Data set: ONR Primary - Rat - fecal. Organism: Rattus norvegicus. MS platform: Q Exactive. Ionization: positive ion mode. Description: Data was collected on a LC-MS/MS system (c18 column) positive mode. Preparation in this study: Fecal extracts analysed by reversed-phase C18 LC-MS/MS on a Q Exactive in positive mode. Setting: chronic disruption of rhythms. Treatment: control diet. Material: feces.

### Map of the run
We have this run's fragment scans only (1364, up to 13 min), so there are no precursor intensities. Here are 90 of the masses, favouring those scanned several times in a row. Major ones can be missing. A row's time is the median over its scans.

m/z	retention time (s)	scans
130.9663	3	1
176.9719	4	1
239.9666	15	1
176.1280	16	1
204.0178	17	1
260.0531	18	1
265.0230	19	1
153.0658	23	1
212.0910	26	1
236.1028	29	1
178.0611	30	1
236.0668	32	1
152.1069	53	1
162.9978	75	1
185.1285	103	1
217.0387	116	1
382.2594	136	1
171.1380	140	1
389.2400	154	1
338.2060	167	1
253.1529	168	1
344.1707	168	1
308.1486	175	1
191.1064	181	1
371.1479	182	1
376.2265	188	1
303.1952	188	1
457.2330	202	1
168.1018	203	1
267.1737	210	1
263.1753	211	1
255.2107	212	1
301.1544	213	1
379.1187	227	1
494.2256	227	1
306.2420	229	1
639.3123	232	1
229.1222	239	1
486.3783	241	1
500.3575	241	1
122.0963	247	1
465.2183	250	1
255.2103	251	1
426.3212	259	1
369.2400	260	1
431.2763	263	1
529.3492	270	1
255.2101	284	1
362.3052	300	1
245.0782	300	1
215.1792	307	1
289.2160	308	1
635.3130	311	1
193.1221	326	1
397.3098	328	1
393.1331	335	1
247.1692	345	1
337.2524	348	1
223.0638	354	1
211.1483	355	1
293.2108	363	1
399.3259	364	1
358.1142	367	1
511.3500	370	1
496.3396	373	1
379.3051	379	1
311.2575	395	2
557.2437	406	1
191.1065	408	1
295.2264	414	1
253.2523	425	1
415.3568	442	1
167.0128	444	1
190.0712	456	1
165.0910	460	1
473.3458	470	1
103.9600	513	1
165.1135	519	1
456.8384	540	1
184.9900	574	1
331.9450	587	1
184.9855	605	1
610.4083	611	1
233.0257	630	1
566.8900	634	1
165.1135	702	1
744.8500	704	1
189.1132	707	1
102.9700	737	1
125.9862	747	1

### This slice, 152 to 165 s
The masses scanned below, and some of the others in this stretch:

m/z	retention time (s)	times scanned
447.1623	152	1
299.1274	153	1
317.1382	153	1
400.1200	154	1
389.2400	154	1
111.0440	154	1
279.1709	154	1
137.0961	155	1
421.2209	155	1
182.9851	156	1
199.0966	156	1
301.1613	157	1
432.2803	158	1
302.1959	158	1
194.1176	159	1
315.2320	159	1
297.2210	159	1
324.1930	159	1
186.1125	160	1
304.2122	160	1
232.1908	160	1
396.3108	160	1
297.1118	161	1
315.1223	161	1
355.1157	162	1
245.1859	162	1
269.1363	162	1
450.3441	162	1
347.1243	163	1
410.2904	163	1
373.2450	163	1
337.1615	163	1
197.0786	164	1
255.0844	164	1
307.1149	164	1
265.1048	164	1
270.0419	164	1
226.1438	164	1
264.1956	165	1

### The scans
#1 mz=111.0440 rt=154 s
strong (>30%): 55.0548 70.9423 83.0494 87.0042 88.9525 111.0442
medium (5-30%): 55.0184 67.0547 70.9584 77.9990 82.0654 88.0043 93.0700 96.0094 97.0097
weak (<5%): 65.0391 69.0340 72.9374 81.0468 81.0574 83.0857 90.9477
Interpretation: The ion is C6H7O2+.

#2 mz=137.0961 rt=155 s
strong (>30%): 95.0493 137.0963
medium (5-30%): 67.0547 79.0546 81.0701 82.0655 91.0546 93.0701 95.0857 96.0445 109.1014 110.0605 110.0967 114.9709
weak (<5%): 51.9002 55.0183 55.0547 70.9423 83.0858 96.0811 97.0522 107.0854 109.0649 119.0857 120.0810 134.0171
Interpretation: The ion is C9H13O+. Confidence 1.00.
Peak formulas, by exact mass:
  55.0547 C4H7+ loss of C5H6O
  67.0547 C5H7+ loss of C4H6O
  79.0546 C6H7+ loss of C3H6O
  81.0701 C6H9+ loss of C3H4O
  91.0546 C7H7+ loss of C2H6O
  93.0701 C7H9+ loss of C2H4O
  95.0493 C6H7O+ loss of C3H6
  95.0857 C7H11+ loss of C2H2O
  107.0854 C8H11+ loss of CH2O
  109.0649 C7H9O+ loss of C2H4
  109.1014 C8H13+ loss of CO
  137.0963 precursor

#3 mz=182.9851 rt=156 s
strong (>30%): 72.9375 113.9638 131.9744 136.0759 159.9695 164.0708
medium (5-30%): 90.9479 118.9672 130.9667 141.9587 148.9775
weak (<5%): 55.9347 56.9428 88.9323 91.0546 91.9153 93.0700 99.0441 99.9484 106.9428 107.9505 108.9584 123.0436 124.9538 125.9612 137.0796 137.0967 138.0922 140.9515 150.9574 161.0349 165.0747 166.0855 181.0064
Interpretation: Reads as iron adduct ion (FeC5H7N2O2+). A better scan would help confirm this. Confidence 0.92.

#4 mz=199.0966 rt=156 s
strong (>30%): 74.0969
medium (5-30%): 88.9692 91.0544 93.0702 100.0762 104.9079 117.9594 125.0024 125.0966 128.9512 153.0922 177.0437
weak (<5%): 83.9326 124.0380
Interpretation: Tentative composition C10H15O4+. A better scan would help confirm this. Some main peaks are unassigned, so the spectrum may be mixed.

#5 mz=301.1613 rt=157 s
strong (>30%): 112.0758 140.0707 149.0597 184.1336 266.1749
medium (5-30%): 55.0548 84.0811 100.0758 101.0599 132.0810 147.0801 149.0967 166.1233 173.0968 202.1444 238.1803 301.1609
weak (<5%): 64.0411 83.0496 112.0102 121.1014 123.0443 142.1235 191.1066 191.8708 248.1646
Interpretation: Fragments with one fitting formula: 149.0967 C10H13O+, 101.0599 C5H9O2+, 100.0758 C5H10NO+, 84.0811 C5H10N+, 55.0548 C4H7+.

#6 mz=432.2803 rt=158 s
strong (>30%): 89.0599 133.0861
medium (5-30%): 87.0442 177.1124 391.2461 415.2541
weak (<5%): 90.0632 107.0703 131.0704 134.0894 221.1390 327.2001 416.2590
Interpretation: Likely Nonaethylene glycol, OCCOCCOCCOCCOCCOCCOCCOCCOCCO (C18H38O10, [M+NH4]+). Confidence 0.87.
Peak formulas, by exact mass:
  87.0442 C4H7O2+
  89.0599 C4H9O2+ from *CCOCCO
  133.0861 C6H13O3+ from *CCOCCOCCO
  177.1124 C8H17O4+ from *CCOCCOCCOCCO
  415.2541 C18H39O10+ loss of NH3
Chance of each structure for C18H38O10 [M+NH4]+:
  Nonaethylene glycol, OCCOCCOCCOCCOCCOCCOCCOCCOCCO (87%)
  none of these (13%)

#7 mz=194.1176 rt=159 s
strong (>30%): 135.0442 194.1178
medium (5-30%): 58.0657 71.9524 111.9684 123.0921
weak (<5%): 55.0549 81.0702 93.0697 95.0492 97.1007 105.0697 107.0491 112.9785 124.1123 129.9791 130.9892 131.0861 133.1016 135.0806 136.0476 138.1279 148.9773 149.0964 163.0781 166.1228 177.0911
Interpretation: [M]+ of C11H16NO2; a weak lead is (4-carboxyphenyl)methyl-trimethylazanium, C[N+](C)(C)Cc1ccc(C(=O)O)cc1 or something close to it. Confidence 0.52.
Peak formulas, by exact mass:
  58.0657 C3H8N+
  133.1016 C10H13+ loss of CH3NO2
  135.0442 C8H7O2+ loss of C3H9N
  194.1178 precursor
Chance of each structure for C11H16NO2 [M]+:
  (4-carboxyphenyl)methyl-trimethylazanium, C[N+](C)(C)Cc1ccc(C(=O)O)cc1 (46%)
  (3-carboxyphenyl)methyl-trimethylazanium, C[N+](C)(C)Cc1cccc(C(=O)O)c1 (6%)
  none of these (48%)

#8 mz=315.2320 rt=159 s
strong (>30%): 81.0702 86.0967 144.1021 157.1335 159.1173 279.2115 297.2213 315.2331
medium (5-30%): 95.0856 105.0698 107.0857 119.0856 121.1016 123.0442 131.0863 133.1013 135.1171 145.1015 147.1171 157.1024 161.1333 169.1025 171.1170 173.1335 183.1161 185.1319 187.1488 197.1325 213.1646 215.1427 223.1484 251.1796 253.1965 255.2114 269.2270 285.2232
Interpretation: Neutral losses: H2O to 297.2213, 2 H2O to 279.2115. Fragments with one fitting formula: 171.1170 C13H15+, 159.1173 C12H15+, 147.1171 C11H15+, 145.1015 C11H13+, 135.1171 C10H15+, 133.1013 C10H13+, 123.0442 C7H7O2+, 121.1016 C9H13+, 119.0856 C9H11+, 107.0857 C8H11+, 105.0698 C8H9+, 95.0856 C7H11+, 86.0967 C5H12N+, 81.0702 C6H9+. Possible markers: 86.0967 (leucine or isoleucine immonium).

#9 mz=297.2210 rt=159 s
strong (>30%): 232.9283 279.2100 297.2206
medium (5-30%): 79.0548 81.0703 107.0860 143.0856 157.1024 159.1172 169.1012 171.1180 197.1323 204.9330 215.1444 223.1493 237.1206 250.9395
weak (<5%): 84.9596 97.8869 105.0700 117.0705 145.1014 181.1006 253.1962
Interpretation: Tentative composition C21H29O+. A better scan would help confirm this. Confidence 0.78.
Peak formulas, by exact mass:
  79.0548 C6H7+
  81.0703 C6H9+
  105.0700 C8H9+
  107.0860 C8H11+
  117.0705 C9H9+
  143.0856 C11H11+
  145.1014 C11H13+
  159.1172 C12H15+
  169.1012 C13H13+
  181.1006 C14H13+
  197.1323 C15H17+
  223.1493 C17H19+ loss of C4H10O
  253.1962 C19H25+ loss of C2H4O
  279.2100 C21H27+ loss of H2O
  297.2206 precursor
Chance of each structure:
  C#CC1(O)CCC2C3CCC4=CCCCC4C3C(=C)CC21C as [M+H]+ (10%)
  Alfaxalone, CC(=O)C1CCC2C3CCC4CC(O)CCC4(C)C3C(=O)CC12C as [M+H-2H2O]+ (5%)
  C=C1CC2(CC)C(=O)CCC2C2CCC3=C(CCC(C)=C3)C12 as [M+H]+ (5%)
  none of these (80%)

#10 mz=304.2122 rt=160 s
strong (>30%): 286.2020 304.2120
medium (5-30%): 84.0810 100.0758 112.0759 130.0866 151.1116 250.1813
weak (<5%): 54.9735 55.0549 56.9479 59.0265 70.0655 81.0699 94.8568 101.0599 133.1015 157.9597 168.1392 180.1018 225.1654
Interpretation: Ion C15H30NO5+, likely [M+H]+ of C15H29NO5; structure open. Confidence 0.97.
Peak formulas, by exact mass:
  55.0549 C4H7+
  70.0655 C4H8N+
  81.0699 C6H9+
  84.0810 C5H10N+
  100.0758 C5H10NO+
  101.0599 C5H9O2+
  112.0759 C6H10NO+
  130.0866 C6H12NO2+
  133.1015 C10H13+
  151.1116 C10H15O+
  168.1392 C10H18NO+
  250.1813 C15H24NO2+ loss of 3 H2O
  286.2020 C15H28NO4+ loss of H2O
  304.2120 precursor

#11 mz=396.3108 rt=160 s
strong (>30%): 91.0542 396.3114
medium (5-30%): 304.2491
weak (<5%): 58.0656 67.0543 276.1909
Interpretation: Tentative composition C23H42NO4+. Confidence 0.79.
Peak formulas, by exact mass:
  58.0656 C3H8N+
  67.0543 C5H7+
  91.0542 C7H7+
  304.2491 C16H34NO4+ loss of C7H8
  396.3114 precursor

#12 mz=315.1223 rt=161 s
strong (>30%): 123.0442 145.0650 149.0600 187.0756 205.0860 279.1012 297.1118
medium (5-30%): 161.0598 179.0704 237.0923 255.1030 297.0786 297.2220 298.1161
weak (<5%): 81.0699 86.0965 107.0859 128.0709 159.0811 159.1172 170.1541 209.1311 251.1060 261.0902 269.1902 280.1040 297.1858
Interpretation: Ion C18H19O5+, likely [M+H]+ of C18H18O5; structure open. Confidence 0.79.
Peak formulas, by exact mass:
  81.0699 C6H9+
  107.0859 C8H11+
  123.0442 C7H7O2+
  145.0650 C10H9O+
  149.0600 C9H9O2+
  159.0811 C11H11O+
  159.1172 C12H15+
  161.0598 C10H9O2+
  179.0704 C10H11O3+
  187.0756 C12H11O2+
  205.0860 C12H13O3+
  251.1060 C17H15O2+ loss of CH2O2 + H2O
  279.1012 C18H15O3+ loss of 2 H2O
  297.1118 C18H17O4+ loss of H2O
Chance of each structure for C18H18O5 [M+H]+:
  4-Hydroxyenterolactone, O=C1OCC(Cc2cccc(O)c2)C1Cc1ccc(O)c(O)c1 (14%)
  4'-Hydroxyenterolactone, O=C1OCC(Cc2ccc(O)c(O)c2)C1Cc1cccc(O)c1 (11%)
  5-Hydroxyenterolactone, O=C1OCC(Cc2cccc(O)c2)C1Cc1cc(O)cc(O)c1 (5%)
  2'-Hydroxyenterolactone, O=C1OCC(Cc2cccc(O)c2O)C1Cc1cccc(O)c1 (5%)
  2-Hydroxyenterolactone, O=C1OCC(Cc2cccc(O)c2)C1Cc1cccc(O)c1O (4%)
  none of these (61%)

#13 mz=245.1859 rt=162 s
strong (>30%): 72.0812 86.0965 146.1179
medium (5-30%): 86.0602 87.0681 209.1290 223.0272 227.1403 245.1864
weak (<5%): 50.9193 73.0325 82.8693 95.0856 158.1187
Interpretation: [M+H]+ of C12H24N2O3; a weak lead is Isoleucylisoleucine, CCC(C)C(N)C(=O)NC(C(=O)O)C(C)CC or something close to it. Confidence 0.56. Class: Carboxylic acids and derivatives.
Peak formulas, by exact mass:
  72.0812 C4H10N+
  86.0602 C4H8NO+
  86.0965 C5H12N+
  95.0856 C7H11+
  146.1179 C7H16NO2+ loss of C5H9NO
  158.1187 C8H16NO2+ loss of C4H9NO
  245.1864 precursor

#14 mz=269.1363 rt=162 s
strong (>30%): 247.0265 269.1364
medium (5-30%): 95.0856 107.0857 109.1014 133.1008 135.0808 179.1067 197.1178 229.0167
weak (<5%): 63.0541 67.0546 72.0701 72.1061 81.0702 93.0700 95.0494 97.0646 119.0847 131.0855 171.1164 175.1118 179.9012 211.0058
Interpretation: Fragments with one fitting formula: 133.1008 C10H13+, 109.1014 C8H13+, 107.0857 C8H11+, 95.0856 C7H11+.

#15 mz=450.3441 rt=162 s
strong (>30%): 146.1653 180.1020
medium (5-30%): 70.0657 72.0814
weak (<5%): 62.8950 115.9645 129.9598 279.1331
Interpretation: Ranked ion formulas (unconfirmed): C24H44N5O3+ 0.31. Fragments with one fitting formula: 146.1653 C7H20N3+, 72.0814 C4H10N+, 70.0657 C4H8N+.

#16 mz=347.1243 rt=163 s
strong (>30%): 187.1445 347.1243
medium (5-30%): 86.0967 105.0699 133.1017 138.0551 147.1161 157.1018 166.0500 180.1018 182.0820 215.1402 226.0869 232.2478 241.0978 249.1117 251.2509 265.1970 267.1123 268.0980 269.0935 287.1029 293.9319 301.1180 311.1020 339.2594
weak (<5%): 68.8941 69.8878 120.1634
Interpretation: Tentative composition C17H19N2O6+. A better scan would help confirm this. Confidence 0.74.
Peak formulas, by exact mass:
  86.0967 C5H12N+
  105.0699 C8H9+
  133.1017 C10H13+
  138.0551 C7H8NO2+
  147.1161 C11H15+
  157.1018 C12H13+
  166.0500 C8H8NO3+
  180.1018 C10H14NO2+
  182.0820 C9H12NO3+
  226.0869 C14H12NO2+
  241.0978 C14H13N2O2+
  249.1117 C14H17O4+ loss of C3H2N2O2
  267.1123 C16H15N2O2+ loss of CH4O4
  268.0980 C16H14NO3+ loss of CH5NO3
  287.1029 C15H15N2O4+ loss of C2H4O2
  301.1180 C16H17N2O4+ loss of CH2O2
  311.1020 C17H15N2O4+ loss of 2 H2O
  347.1243 precursor

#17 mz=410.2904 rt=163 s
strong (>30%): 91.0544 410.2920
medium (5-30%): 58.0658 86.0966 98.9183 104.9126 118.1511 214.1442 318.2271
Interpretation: Tentative composition C23H40NO5+. A better scan would help confirm this. Confidence 0.73.
Peak formulas, by exact mass:
  58.0658 C3H8N+
  86.0966 C5H12N+
  91.0544 C7H7+
  214.1442 C11H20NO3+
  318.2271 C16H32NO5+ loss of C7H8
  410.2920 precursor

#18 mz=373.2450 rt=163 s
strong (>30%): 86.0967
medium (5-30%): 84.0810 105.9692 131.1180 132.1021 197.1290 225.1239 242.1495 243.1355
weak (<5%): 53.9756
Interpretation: [M+H]+ of C17H32N4O5; a weak lead is Leu-Gln-Ile, CCC(C)C(NC(=O)C(CCC(N)=O)NC(=O)C(N)CC(C)C)C(=O)O or something close to it. Confidence 0.51.
Peak formulas, by exact mass:
  84.0810 C5H10N+
  86.0967 C5H12N+
  131.1180 C6H15N2O+
  132.1021 C6H14NO2+
  197.1290 C10H17N2O2+
  225.1239 C11H17N2O3+
  242.1495 C11H20N3O3+

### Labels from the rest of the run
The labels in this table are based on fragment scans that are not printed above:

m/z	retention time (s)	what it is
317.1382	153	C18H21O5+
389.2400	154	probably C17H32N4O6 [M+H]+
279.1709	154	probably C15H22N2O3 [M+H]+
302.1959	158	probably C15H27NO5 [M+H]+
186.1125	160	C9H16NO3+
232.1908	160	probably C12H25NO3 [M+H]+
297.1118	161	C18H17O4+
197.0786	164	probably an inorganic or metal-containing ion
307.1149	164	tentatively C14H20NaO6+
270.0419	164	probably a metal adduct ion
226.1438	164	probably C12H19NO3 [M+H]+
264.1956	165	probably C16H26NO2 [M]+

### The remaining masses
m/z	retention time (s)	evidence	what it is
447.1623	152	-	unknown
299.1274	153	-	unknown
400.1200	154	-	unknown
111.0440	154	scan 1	probably C6H7O2+
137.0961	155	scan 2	C9H13O+
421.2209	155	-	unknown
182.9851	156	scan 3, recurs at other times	probably an iron adduct ion (perhaps background, or a peak's tail)
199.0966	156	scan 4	tentatively C10H15O4+ (the spectrum may be mixed)
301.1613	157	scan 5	unknown
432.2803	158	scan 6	likely Nonaethylene glycol, C18H38O10 [M+NH4]+, usually a lab contaminant
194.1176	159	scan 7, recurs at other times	tentatively (4-carboxyphenyl)methyl-trimethylazanium or an isomer, C11H16NO2 [M]+, usually a lab contaminant (perhaps background, or a peak's tail)
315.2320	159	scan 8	unknown
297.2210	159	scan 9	tentatively C21H29O+
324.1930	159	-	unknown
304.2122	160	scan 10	probably C15H29NO5 [M+H]+
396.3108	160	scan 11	tentatively C23H42NO4+
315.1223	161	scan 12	probably C18H18O5 [M+H]+
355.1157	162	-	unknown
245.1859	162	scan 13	tentatively Isoleucylisoleucine or an isomer, C12H24N2O3 [M+H]+
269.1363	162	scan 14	unknown
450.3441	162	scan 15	unknown
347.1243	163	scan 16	tentatively C17H19N2O6+
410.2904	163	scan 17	tentatively C23H40NO5+
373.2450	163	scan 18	tentatively Leu-Gln-Ile or an isomer, C17H32N4O5 [M+H]+
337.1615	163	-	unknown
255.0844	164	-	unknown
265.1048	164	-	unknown